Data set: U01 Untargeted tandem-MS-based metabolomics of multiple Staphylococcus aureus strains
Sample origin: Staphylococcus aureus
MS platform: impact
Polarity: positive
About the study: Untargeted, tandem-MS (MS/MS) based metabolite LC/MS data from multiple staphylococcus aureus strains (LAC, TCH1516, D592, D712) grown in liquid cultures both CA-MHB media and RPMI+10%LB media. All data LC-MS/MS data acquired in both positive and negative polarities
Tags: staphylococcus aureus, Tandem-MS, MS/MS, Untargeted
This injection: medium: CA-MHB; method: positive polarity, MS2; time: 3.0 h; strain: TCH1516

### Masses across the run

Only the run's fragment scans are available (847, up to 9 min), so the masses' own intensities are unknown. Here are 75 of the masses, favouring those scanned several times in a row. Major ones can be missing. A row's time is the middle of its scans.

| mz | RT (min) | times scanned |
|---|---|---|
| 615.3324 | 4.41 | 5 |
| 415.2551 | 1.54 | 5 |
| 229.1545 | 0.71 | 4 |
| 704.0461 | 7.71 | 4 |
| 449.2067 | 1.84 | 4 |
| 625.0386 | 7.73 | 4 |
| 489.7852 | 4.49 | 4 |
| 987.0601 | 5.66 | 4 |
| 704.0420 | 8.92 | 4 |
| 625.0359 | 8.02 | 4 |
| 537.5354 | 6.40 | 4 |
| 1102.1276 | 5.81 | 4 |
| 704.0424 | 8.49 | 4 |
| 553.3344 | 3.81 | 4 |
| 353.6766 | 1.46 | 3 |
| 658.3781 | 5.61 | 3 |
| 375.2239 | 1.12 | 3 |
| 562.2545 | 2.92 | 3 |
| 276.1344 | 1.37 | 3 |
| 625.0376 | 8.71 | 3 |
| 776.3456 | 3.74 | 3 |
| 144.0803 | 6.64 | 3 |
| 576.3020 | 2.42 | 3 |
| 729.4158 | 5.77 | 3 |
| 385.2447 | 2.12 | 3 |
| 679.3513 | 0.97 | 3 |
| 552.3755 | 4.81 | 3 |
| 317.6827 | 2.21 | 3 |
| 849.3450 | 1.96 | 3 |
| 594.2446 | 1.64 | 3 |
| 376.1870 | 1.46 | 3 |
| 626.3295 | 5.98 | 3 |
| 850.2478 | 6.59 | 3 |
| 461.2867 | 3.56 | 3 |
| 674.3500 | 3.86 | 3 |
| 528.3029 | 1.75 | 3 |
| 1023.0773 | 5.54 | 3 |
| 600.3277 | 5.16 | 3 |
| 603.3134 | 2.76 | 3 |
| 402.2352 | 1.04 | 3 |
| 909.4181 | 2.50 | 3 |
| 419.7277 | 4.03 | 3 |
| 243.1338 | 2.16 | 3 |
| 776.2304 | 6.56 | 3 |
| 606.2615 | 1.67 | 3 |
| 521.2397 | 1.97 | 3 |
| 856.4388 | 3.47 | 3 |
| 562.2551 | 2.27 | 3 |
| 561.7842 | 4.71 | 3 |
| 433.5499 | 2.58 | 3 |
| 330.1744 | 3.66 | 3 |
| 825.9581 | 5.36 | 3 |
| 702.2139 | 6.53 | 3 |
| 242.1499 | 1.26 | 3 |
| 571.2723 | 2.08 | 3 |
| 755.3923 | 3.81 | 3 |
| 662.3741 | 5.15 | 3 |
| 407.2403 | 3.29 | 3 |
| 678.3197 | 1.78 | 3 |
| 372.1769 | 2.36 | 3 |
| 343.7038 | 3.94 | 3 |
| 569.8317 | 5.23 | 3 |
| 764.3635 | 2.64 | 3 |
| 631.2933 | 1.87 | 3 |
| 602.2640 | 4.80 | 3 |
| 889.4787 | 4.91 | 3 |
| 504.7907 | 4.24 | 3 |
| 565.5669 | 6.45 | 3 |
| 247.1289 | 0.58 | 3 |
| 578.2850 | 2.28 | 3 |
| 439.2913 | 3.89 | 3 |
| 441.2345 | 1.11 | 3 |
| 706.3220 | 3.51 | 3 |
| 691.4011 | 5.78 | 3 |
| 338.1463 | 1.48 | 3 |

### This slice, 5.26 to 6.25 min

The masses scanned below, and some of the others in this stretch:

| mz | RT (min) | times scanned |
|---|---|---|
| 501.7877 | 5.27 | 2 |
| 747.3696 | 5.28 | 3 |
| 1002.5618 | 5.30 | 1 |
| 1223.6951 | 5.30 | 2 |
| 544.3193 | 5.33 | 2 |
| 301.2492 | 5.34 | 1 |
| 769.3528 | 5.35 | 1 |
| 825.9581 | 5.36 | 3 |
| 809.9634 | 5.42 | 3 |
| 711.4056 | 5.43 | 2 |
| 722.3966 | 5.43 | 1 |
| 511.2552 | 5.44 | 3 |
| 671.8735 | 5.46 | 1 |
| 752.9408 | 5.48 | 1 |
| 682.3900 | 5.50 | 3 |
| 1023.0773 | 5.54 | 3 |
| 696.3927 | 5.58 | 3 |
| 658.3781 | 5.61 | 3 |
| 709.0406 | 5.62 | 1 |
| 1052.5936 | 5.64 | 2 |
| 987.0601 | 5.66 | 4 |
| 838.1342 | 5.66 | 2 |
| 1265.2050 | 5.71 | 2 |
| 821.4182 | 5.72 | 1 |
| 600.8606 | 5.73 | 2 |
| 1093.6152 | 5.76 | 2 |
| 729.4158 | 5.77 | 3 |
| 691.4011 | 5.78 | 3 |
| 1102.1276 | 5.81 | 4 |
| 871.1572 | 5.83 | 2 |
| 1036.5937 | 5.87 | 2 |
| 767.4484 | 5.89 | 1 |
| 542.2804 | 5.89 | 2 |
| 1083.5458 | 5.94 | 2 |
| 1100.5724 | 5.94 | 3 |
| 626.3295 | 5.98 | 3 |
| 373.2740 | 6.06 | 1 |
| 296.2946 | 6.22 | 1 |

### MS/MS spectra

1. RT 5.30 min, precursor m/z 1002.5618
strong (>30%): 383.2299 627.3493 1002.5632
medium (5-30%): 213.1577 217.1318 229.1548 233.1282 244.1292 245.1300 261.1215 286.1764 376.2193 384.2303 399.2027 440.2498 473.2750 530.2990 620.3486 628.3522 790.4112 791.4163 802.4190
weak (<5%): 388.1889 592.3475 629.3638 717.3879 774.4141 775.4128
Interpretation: C52H76N9O11+; most likely C52H75N9O11 as [M+H]+. No structure assigned.
Peak assignments: 229.1548 = C11H21N2O3+; 233.1282 = C13H17N2O2+; 1002.5632 = precursor

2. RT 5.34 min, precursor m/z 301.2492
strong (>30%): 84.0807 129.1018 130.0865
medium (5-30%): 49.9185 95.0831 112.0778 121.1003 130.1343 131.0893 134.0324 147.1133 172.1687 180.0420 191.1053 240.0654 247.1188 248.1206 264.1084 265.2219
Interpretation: Tentatively Lys-C10:0, CCCCCCCCCC(=O)NC(CCCCN)C(=O)O (C16H32N2O3, [M+H]+).
Structure candidates for C16H32N2O3 [M+H]+, most likely first: Lys-C10:0, CCCCCCCCCC(=O)NC(CCCCN)C(=O)O: 62%; not listed: 38%
Peak assignments: 84.0807 = C5H10N+; 121.1003 = C9H13+; 129.1018 = C6H13N2O+; 130.0865 = C6H12NO2+; 147.1133 = C6H15N2O2+; 172.1687 = C10H22NO+

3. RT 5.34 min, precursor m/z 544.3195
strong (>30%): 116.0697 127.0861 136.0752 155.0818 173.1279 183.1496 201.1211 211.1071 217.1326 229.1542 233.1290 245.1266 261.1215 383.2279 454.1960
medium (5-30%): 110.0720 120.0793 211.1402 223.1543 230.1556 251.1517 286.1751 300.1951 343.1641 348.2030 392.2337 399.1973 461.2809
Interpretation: Low-mass fragments fit 116.0697 C5H10NO2+. No formula scored well. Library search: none.

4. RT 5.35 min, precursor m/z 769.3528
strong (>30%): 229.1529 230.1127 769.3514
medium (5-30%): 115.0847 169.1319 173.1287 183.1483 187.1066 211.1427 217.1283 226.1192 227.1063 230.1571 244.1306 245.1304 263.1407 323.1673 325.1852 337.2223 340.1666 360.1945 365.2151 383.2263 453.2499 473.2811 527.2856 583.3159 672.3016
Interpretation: C39H50N6NaO9+; most likely C39H50N6O9 as [M+Na]+. No structure assigned. Another ion of the same compound would help confirm this.
Peak assignments: 183.1483 = C10H19N2O+; 227.1063 = C15H15O2+; 769.3514 = precursor

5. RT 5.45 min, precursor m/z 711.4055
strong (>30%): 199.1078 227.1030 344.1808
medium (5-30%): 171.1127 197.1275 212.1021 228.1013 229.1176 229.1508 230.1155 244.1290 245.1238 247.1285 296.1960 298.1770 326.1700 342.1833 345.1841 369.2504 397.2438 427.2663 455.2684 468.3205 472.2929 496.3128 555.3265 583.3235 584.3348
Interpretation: No formula scored well. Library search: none.

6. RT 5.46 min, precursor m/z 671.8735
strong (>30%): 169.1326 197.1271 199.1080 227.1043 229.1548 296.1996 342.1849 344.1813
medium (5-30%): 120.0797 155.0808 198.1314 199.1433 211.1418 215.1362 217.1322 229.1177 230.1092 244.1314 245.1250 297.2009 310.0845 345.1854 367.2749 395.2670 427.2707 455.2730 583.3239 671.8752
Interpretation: No formula scored well. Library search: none.

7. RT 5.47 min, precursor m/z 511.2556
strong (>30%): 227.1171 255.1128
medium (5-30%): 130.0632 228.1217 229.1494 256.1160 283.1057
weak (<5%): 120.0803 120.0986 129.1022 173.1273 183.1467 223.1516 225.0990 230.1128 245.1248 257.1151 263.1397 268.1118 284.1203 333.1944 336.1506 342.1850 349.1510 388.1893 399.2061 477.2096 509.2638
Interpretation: C27H35N4O6+; most likely C27H34N4O6 as [M+H]+. No structure assigned. This scan alone may not settle the call.
Peak assignments: 120.0803 = C8H10N+; 129.1022 = C6H13N2O+; 225.0990 = C9H13N4O3+; 227.1171 = C14H15N2O+; 255.1128 = C15H15N2O2+; 477.2096 = C26H29N4O5+

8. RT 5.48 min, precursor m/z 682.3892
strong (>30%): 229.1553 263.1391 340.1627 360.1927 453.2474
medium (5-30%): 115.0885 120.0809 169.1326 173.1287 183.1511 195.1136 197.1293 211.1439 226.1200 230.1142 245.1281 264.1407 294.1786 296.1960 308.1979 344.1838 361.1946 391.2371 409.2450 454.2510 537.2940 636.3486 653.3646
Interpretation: Low-mass fragments fit 120.0809 C8H10N+. No formula scored well. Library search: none.

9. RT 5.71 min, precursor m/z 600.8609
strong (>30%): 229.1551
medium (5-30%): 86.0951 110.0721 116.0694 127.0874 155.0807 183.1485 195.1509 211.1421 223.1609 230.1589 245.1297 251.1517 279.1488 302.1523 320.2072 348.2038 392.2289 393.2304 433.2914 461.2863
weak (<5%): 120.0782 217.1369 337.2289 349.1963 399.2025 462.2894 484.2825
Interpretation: Low-mass fragments fit 127.0874 C6H11N2O+, 116.0694 C5H10NO2+, 86.0951 C5H12N+. No formula scored well. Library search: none.

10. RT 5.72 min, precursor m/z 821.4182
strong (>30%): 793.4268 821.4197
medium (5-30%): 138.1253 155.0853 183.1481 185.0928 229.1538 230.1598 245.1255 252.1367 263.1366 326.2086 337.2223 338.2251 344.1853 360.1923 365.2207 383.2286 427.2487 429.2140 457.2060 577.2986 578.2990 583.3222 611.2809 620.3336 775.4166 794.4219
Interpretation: C41H57N8O10+; most likely C41H56N8O10 as [M+H]+. No structure assigned. This scan alone may not settle the call.
Peak assignments: 155.0853 = C12H11+; 183.1481 = C10H19N2O+; 185.0928 = C8H13N2O3+; 229.1538 = C11H21N2O3+; 252.1367 = C17H18NO+; 775.4166 = C40H55N8O8+ loss of CH2O2; 793.4268 = C40H57N8O9+ loss of CO; 821.4197 = precursor

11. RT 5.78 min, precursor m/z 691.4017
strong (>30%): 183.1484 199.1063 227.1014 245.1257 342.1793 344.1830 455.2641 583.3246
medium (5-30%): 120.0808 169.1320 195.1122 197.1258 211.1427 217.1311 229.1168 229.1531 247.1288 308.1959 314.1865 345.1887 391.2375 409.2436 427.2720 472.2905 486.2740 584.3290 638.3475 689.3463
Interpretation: Low-mass fragments fit 120.0808 C8H10N+. No formula scored well. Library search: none.

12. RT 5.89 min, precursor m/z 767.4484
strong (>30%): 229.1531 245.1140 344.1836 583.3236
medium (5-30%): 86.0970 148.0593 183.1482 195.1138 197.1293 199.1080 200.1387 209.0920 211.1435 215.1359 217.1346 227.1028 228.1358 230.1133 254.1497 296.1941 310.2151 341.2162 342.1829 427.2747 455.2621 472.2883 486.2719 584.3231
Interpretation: Low-mass fragments fit 86.0970 C5H12N+. No formula scored well. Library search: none.

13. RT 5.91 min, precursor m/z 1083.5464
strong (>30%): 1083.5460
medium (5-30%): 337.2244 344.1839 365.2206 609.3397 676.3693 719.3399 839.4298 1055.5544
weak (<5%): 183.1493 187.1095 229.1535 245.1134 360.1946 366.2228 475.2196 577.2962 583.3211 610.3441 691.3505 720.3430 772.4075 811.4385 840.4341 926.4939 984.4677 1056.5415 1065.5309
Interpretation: Best ion formula, uncertain: C55H75N10O13+.
Peak assignments: 183.1493 = C10H19N2O+; 1055.5544 = C54H75N10O12+ loss of CO; 1056.5415 = C54H74N9O13+ loss of HCN; 1065.5309 = C55H73N10O12+ loss of H2O; 1083.5460 = precursor

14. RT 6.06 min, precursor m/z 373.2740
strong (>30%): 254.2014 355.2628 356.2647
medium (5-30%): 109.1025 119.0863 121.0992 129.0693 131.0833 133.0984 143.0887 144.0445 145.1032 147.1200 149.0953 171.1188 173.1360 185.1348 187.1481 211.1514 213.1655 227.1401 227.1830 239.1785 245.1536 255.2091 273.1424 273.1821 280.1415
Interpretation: The ion is C24H37O3+.

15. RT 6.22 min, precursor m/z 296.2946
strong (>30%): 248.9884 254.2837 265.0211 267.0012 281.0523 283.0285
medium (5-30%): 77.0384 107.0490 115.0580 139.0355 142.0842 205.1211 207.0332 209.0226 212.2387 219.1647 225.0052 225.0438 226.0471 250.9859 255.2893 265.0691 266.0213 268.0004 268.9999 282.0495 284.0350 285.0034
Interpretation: Precursor loses C2H2O to 254.2837. Low-mass fragments fit 77.0384 C6H5+. No formula scored well. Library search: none.

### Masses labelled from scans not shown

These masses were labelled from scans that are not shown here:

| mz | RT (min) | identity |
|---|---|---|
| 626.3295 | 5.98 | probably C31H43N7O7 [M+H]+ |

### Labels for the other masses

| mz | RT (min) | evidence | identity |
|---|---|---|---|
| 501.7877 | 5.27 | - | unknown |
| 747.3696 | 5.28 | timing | probably [M+H]+ of the molecule that gives 769.3528 (C39H50N6O9) |
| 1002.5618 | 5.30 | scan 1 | probably C52H75N9O11 [M+H]+ |
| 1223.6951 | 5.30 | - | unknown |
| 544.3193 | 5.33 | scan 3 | unknown |
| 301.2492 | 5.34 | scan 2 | tentatively Lys-C10:0, C16H32N2O3 [M+H]+ |
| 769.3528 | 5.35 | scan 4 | probably C39H50N6O9 [M+Na]+ |
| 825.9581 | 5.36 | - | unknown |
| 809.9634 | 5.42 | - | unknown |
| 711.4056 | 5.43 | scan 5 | unknown |
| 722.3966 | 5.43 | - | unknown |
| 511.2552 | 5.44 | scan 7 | probably C27H34N4O6 [M+H]+ |
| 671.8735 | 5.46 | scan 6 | unknown |
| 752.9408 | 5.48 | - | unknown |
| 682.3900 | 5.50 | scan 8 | unknown |
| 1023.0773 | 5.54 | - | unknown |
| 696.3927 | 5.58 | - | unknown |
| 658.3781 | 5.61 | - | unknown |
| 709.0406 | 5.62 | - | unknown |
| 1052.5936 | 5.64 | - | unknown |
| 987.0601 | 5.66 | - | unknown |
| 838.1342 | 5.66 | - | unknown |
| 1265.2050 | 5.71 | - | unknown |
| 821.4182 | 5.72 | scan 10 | probably C41H56N8O10 [M+H]+ |
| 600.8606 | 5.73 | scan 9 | unknown |
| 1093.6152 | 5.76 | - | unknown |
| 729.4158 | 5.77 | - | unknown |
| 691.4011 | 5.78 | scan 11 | unknown |
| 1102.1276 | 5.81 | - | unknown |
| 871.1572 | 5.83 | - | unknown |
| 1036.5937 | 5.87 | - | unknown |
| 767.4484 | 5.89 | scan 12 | unknown |
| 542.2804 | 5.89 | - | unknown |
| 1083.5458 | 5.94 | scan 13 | tentatively C55H75N10O13+ |
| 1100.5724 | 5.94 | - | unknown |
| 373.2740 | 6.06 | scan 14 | probably C24H37O3+ |
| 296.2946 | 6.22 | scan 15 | unknown |

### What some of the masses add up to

- At 5.35 min, 2 masses probably come from one molecule, C39H50N6O9: 769.3528 [M+Na]+ and 747.3696 [M+H]+.